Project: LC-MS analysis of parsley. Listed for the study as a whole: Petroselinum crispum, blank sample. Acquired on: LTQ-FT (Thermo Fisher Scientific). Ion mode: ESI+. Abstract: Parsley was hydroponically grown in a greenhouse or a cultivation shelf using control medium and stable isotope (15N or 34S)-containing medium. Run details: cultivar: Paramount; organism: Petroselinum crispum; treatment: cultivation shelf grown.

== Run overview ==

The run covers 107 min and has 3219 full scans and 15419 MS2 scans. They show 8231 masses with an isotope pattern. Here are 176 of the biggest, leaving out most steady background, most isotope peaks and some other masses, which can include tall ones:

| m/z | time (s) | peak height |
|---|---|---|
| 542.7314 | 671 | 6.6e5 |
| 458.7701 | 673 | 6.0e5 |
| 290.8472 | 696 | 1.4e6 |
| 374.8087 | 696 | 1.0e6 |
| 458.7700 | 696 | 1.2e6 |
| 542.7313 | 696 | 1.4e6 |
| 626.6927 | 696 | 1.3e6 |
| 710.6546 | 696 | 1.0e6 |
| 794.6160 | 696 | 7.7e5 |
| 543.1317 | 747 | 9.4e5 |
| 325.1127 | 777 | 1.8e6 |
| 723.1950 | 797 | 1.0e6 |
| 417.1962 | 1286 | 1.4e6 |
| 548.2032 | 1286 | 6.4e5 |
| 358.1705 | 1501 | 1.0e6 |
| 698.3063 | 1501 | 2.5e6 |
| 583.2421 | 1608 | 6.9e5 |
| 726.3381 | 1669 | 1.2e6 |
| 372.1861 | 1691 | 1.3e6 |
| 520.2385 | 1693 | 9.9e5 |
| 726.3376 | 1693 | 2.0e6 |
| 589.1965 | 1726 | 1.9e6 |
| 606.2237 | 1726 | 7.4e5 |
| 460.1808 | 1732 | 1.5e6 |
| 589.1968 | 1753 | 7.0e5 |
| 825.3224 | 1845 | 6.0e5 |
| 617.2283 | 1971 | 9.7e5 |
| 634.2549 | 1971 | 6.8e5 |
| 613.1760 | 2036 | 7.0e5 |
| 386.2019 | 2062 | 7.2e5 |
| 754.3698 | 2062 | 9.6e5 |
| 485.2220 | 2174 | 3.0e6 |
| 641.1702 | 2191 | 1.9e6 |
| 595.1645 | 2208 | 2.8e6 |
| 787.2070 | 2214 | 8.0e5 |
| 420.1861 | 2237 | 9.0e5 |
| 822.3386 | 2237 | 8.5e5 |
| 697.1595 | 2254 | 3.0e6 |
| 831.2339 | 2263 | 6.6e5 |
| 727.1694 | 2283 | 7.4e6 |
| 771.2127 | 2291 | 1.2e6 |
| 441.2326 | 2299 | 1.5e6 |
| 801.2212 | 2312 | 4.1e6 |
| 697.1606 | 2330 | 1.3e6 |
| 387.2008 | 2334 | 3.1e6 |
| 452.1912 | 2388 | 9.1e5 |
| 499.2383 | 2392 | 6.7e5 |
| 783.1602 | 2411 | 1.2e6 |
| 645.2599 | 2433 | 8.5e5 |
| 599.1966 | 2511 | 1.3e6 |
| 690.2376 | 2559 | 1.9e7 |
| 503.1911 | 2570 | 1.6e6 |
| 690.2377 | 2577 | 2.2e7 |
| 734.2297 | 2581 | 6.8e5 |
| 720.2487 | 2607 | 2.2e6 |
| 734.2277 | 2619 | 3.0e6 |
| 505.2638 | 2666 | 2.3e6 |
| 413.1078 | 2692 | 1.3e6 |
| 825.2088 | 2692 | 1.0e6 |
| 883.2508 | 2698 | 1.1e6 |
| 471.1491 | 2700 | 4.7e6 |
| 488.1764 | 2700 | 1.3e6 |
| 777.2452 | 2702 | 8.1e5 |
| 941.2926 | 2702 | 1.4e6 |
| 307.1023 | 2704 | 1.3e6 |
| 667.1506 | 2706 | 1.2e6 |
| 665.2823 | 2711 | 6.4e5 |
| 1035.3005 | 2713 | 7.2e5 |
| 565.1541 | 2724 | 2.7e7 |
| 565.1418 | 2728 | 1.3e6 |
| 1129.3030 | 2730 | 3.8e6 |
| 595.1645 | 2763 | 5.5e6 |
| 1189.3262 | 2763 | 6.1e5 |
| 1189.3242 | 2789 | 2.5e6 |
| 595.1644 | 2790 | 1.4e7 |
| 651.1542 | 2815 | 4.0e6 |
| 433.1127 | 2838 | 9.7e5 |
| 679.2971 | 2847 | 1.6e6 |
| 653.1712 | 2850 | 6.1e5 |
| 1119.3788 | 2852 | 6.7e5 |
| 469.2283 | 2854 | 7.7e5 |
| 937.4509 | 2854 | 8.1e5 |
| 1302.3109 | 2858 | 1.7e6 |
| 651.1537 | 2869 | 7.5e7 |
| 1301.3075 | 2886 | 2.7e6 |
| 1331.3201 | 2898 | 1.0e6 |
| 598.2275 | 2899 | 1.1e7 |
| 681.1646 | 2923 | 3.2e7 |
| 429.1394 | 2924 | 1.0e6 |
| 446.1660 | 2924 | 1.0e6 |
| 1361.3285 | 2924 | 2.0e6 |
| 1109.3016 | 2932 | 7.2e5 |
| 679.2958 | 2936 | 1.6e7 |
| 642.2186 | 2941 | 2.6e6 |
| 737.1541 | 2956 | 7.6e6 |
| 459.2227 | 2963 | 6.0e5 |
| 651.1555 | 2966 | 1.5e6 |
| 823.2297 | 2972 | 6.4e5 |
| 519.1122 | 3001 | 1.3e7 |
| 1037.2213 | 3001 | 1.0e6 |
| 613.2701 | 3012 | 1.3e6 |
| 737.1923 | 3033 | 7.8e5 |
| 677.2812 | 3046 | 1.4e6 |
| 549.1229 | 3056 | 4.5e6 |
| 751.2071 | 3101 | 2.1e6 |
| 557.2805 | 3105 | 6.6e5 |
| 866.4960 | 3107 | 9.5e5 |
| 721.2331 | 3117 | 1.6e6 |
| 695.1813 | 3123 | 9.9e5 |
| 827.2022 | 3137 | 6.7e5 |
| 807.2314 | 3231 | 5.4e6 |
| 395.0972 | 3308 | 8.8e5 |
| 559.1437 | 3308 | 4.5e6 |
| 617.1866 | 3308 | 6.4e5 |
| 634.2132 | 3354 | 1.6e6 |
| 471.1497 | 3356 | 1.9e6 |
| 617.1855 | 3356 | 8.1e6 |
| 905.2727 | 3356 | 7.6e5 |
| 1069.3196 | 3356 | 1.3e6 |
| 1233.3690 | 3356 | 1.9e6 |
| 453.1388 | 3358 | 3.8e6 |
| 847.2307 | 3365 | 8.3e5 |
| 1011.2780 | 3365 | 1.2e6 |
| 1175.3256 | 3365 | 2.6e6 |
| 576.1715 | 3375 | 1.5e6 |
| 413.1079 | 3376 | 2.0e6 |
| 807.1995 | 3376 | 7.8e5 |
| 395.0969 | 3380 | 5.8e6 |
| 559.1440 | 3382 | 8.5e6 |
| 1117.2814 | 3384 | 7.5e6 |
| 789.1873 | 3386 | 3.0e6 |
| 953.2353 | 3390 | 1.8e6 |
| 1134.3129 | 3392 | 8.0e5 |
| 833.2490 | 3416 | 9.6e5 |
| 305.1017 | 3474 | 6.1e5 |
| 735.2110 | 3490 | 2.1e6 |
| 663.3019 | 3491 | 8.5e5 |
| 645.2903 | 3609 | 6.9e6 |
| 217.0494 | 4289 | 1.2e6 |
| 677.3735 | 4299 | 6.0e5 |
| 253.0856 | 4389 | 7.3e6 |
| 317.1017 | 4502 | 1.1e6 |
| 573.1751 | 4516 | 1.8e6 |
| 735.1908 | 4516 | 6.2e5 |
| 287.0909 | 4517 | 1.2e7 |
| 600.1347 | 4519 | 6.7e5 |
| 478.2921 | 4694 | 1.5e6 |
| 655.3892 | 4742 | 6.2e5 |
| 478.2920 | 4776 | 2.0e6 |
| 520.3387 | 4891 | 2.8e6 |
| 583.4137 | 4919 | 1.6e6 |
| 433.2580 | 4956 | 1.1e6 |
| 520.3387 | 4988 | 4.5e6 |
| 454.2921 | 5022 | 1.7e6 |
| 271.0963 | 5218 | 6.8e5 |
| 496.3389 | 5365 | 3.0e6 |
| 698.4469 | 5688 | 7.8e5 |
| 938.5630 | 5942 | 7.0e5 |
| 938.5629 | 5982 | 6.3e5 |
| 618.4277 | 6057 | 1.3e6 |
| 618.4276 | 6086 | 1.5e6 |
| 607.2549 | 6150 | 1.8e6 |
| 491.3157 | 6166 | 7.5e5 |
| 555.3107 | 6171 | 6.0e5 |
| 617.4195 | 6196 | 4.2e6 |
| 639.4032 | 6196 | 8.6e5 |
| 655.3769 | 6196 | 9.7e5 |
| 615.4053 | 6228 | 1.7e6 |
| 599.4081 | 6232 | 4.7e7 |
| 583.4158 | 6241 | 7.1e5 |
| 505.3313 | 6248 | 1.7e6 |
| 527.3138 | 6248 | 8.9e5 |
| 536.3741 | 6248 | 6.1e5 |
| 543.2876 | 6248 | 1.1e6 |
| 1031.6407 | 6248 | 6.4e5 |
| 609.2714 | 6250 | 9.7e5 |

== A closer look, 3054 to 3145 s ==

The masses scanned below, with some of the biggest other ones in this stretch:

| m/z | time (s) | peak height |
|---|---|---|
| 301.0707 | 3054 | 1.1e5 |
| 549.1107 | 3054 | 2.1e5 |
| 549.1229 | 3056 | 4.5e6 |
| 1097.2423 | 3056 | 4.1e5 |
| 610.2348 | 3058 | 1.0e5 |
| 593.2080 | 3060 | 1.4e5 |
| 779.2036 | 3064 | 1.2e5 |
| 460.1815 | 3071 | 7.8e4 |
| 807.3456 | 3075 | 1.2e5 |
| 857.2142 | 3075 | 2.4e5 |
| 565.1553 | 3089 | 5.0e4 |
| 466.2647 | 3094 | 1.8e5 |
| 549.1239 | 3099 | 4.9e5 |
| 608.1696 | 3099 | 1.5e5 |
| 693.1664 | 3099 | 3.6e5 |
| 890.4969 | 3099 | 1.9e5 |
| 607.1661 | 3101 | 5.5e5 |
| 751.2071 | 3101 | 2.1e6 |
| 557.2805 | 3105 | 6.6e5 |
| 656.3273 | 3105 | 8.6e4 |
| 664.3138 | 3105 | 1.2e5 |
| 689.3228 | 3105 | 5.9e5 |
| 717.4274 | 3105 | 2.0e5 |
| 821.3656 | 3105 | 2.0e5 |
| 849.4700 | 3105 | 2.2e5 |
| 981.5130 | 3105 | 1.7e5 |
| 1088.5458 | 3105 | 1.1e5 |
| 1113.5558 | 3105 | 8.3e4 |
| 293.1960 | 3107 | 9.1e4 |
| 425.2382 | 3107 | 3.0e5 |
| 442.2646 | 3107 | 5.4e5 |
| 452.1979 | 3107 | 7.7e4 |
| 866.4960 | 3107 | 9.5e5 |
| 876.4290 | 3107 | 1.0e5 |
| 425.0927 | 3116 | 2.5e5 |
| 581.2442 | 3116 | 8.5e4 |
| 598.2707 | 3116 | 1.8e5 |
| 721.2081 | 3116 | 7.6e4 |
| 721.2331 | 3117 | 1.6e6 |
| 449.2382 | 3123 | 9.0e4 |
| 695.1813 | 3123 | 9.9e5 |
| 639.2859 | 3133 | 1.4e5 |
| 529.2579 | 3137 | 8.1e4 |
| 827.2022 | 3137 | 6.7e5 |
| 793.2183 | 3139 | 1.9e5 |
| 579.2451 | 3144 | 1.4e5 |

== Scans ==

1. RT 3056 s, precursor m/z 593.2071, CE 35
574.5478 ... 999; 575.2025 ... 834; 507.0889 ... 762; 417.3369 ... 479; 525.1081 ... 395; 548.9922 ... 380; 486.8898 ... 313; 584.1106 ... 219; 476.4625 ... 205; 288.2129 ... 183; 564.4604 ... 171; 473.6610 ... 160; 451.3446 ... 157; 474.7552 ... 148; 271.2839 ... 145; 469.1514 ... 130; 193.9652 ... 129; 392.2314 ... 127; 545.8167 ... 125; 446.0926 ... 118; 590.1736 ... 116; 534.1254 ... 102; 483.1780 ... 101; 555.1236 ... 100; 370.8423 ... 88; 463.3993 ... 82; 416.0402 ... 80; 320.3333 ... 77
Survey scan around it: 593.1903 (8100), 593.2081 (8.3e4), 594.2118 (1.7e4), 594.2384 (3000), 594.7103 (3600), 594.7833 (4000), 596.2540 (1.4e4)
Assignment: Best ion formula, uncertain: C25H37O16+. This ion alone may not settle the call. Much of the strong signal is not assigned to this ion.

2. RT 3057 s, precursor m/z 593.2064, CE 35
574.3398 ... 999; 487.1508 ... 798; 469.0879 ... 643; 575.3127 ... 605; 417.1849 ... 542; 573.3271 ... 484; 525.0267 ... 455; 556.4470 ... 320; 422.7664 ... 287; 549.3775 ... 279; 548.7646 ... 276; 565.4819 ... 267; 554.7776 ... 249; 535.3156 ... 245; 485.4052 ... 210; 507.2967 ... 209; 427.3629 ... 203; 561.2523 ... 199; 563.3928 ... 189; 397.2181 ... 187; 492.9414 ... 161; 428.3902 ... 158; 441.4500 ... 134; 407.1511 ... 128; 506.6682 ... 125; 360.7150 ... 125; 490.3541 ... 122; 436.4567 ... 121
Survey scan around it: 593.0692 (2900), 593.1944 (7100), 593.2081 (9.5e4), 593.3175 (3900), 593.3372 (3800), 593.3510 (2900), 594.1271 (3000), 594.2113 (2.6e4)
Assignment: Best ion formula, uncertain: C25H37O16+. This ion alone may not settle the call. Much of the strong signal is not assigned to this ion.

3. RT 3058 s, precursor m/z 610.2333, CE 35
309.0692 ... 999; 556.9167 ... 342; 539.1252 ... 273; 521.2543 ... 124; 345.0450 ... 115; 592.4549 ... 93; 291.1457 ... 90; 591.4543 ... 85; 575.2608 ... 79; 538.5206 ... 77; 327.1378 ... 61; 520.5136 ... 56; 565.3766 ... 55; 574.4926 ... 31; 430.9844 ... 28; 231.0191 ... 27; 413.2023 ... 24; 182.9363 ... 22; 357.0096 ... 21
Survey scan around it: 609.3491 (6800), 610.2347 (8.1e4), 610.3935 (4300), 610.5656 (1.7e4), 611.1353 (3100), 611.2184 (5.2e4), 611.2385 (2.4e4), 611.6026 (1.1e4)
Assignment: Best ion formula, uncertain: C25H40NO16+. This scan alone may not settle the call.

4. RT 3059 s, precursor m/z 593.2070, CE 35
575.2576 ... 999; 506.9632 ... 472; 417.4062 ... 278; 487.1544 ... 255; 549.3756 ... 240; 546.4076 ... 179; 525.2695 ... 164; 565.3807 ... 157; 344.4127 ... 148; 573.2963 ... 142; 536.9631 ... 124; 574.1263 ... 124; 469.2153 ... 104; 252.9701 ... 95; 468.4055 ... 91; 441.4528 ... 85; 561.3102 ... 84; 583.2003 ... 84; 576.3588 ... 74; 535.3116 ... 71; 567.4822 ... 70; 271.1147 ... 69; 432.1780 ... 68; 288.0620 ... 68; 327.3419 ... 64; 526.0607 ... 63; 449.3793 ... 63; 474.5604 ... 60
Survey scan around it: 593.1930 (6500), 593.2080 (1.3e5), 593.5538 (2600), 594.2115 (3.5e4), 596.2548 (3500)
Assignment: Best ion formula, uncertain: C25H37O16+. This ion alone may not settle the call. Much of the strong signal is not assigned to this ion.

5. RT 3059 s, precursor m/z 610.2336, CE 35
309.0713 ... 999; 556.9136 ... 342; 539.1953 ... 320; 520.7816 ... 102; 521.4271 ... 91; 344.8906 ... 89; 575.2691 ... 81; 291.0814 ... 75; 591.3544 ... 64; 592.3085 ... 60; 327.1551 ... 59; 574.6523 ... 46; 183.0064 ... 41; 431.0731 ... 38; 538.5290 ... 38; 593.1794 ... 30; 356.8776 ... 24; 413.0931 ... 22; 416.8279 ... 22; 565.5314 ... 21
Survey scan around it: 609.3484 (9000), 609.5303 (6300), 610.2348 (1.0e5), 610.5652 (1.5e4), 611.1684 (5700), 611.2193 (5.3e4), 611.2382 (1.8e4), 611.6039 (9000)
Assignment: Best ion formula, uncertain: C25H40NO16+. This scan alone may not settle the call.

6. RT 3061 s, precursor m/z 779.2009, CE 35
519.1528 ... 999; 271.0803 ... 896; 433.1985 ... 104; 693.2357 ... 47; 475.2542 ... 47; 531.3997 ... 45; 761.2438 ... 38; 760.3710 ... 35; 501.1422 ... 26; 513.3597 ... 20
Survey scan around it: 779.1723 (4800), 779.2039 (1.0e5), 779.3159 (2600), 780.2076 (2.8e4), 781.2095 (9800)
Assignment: Best ion formula, uncertain: C33H40NaO20+.
Assigned peaks:
  m/z 271.0803 C12H15O7+
  m/z 433.1985 C25H30NaO5+

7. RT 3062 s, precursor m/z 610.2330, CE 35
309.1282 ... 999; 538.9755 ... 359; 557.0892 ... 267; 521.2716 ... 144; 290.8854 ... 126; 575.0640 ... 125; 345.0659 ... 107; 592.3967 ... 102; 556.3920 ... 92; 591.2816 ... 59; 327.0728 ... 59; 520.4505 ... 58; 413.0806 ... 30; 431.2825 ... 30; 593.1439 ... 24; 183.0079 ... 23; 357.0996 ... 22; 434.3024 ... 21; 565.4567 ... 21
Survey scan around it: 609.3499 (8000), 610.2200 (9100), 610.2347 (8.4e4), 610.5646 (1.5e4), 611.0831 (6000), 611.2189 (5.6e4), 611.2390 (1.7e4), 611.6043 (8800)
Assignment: Best ion formula, uncertain: C25H40NO16+. This scan alone may not settle the call. Much of the strong signal is not assigned to this ion.

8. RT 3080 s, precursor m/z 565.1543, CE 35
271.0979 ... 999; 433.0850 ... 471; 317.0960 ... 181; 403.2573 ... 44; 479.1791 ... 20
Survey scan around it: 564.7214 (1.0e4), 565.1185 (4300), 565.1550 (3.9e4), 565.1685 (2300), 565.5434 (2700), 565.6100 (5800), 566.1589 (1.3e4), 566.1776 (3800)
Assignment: Best ion formula, uncertain: C26H29O14+.

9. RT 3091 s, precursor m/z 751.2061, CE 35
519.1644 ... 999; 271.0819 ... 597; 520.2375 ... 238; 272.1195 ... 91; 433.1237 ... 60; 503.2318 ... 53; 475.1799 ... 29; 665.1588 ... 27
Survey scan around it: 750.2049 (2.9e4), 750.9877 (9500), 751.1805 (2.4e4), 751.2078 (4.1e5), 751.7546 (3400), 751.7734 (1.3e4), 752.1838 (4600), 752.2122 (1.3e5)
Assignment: Formula candidates: C28H40N4O18P+, score 0.15.

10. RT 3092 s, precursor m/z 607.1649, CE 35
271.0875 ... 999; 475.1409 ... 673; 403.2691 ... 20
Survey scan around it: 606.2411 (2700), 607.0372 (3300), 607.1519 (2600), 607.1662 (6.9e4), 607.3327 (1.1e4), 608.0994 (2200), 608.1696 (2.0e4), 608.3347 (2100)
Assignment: Best ion formula, uncertain: C28H31O15+. This scan alone may not settle the call. Much of the strong signal is not assigned to this ion.

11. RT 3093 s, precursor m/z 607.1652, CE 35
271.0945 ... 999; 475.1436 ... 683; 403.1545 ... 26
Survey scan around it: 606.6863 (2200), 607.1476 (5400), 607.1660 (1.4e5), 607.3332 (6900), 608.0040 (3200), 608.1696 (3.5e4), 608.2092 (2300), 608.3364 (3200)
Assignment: Best ion formula, uncertain: C28H31O15+. This scan alone may not settle the call.

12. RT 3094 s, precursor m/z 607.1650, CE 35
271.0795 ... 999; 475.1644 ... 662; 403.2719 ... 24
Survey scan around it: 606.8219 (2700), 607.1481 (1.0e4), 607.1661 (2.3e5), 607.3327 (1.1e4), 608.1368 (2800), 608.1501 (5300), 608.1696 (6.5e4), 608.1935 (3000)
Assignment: Best ion formula, uncertain: C28H31O15+. This scan alone may not settle the call.

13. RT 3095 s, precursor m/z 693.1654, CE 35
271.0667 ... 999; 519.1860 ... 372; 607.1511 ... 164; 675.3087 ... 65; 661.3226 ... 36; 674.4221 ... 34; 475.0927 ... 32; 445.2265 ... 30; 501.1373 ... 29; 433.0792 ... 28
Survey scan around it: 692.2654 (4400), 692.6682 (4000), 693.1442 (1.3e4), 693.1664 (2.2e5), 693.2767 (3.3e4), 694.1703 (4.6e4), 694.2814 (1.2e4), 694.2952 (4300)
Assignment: Formula candidates: C23H39N2O18P2+, score 0.46; C25H34N4O17P+, score 0.18.

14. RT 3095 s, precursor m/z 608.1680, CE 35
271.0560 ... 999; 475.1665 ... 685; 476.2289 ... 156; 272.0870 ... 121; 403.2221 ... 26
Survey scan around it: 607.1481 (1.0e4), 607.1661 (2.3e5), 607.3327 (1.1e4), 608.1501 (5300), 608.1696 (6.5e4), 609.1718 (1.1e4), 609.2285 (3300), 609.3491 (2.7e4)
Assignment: Best ion formula, uncertain: C28H31O15+. What was isolated is the M+1 isotope of that ion.

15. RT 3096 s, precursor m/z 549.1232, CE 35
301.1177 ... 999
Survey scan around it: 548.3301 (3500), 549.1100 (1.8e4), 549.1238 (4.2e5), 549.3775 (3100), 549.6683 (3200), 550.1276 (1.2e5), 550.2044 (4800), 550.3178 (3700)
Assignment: Best ion formula, uncertain: C25H25O14+. This scan alone may not settle the call. Much of the strong signal is not assigned to this ion.

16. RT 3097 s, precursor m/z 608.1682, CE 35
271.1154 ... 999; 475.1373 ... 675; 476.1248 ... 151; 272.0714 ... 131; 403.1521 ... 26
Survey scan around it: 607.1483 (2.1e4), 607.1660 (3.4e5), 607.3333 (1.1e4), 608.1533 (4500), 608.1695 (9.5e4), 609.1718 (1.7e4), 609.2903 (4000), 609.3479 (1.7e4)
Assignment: Best ion formula, uncertain: C28H31O15+. What was isolated is the M+1 isotope of that ion.

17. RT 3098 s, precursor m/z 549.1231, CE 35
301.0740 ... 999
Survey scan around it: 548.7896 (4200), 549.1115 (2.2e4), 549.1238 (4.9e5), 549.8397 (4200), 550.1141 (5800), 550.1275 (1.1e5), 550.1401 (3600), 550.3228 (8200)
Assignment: Best ion formula, uncertain: C25H25O14+. This scan alone may not settle the call.

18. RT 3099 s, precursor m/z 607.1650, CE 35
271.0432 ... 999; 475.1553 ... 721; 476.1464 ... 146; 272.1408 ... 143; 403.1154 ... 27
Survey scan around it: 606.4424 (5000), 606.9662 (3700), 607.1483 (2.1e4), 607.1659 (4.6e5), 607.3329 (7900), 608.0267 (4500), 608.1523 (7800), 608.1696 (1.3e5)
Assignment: Best ion formula, uncertain: C28H31O15+. This scan alone may not settle the call.

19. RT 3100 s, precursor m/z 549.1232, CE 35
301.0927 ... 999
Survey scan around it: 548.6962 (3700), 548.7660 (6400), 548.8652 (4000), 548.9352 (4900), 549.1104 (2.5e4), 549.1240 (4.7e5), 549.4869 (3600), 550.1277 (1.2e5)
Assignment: Best ion formula, uncertain: C25H25O14+. This scan alone may not settle the call.
Assigned peaks:
  m/z 301.0927 C13H17O8+
Chance of each structure:
  Peonidin 3-(6''-malonyl-glucoside), COc1cc(-c2[o+]c3cc(O)cc(O)c3cc2OC2OC(COC(=O)CC(=O)O)C(O)C(O)C2O)ccc1O as [M]+ 0.15
  Chrysoeriol 7-O-(6''-malonyl-glucoside), COc1cc(-c2cc(=O)c3c(O)cc(OC4OC(COC(=O)CC(=O)O)C(O)C(O)C4O)cc3o2)ccc1O as [M+H]+ 0.06
  COc1c(OC2OC(COC(=O)CC(=O)O)C(O)C(O)C2O)cc2oc(-c3ccc(O)cc3)cc(=O)c2c1O as [M+H]+ 0.05
  Luteolin 4'-methyl ether 7-(6''-malonylglucoside), COc1ccc(-c2cc(=O)c3c(O)cc(OC4OC(COC(=O)CC(=O)O)C(O)C(O)C4O)cc3o2)cc1O as [M+H]+ 0.05
  other 0.69

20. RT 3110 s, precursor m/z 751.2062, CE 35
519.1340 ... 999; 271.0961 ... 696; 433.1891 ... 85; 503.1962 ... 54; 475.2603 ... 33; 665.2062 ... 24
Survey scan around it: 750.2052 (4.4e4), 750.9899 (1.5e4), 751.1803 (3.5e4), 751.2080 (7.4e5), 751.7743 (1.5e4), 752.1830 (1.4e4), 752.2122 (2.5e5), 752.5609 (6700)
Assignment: Formula candidates: C28H40N4O18P+, score 0.27.

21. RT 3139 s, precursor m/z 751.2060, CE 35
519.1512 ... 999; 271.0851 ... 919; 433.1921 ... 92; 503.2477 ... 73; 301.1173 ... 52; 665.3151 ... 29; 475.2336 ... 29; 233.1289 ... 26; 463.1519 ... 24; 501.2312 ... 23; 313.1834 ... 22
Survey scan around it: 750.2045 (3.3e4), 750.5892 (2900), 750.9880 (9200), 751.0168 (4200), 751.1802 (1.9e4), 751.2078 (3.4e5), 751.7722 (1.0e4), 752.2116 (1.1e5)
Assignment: Formula candidates: C28H40N4O18P+, score 0.13.

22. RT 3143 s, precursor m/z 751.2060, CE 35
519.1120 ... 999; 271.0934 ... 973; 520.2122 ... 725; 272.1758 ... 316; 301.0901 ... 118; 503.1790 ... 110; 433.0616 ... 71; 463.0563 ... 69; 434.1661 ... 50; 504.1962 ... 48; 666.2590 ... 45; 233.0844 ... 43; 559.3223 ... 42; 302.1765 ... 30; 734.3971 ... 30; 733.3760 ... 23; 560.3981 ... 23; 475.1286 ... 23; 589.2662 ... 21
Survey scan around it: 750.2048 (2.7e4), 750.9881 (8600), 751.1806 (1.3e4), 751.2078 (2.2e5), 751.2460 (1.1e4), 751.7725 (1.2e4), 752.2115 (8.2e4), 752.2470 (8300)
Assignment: Best ion formula, uncertain: C32H40NaO19+.
Assigned peaks:
  m/z 271.0934 C14H16NaO4+
  m/z 272.1758 C16H25NaO2+•
  m/z 301.0901 C11H18NaO8+
  m/z 433.0616 C16H17O14+

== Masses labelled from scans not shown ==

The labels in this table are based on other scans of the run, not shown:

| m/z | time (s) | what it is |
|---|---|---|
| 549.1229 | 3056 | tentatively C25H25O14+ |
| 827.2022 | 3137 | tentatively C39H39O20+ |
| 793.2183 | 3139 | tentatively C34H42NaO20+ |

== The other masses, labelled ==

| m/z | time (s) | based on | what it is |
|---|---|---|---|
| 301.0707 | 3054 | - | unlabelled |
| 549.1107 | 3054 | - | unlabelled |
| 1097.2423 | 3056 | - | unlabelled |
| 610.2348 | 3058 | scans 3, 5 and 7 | tentatively C25H40NO16+ |
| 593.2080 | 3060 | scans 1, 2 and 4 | tentatively C25H37O16+ (the spectrum may be mixed) |
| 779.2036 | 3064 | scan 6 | tentatively C33H40NaO20+ |
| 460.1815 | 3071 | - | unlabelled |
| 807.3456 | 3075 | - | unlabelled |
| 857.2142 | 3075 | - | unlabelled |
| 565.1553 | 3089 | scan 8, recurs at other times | tentatively C26H29O14+ (perhaps background, or a peak's tail) |
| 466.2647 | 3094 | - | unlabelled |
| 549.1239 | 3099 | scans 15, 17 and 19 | tentatively C25H25O14+ (the spectrum may be mixed) |
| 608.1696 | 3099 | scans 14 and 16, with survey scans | probably an isotope peak of 607.1661 |
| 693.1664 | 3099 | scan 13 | unlabelled |
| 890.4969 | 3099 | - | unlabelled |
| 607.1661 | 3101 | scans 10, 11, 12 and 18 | tentatively C28H31O15+ (the spectrum may be mixed) |
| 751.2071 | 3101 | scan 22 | tentatively C32H40NaO19+ |
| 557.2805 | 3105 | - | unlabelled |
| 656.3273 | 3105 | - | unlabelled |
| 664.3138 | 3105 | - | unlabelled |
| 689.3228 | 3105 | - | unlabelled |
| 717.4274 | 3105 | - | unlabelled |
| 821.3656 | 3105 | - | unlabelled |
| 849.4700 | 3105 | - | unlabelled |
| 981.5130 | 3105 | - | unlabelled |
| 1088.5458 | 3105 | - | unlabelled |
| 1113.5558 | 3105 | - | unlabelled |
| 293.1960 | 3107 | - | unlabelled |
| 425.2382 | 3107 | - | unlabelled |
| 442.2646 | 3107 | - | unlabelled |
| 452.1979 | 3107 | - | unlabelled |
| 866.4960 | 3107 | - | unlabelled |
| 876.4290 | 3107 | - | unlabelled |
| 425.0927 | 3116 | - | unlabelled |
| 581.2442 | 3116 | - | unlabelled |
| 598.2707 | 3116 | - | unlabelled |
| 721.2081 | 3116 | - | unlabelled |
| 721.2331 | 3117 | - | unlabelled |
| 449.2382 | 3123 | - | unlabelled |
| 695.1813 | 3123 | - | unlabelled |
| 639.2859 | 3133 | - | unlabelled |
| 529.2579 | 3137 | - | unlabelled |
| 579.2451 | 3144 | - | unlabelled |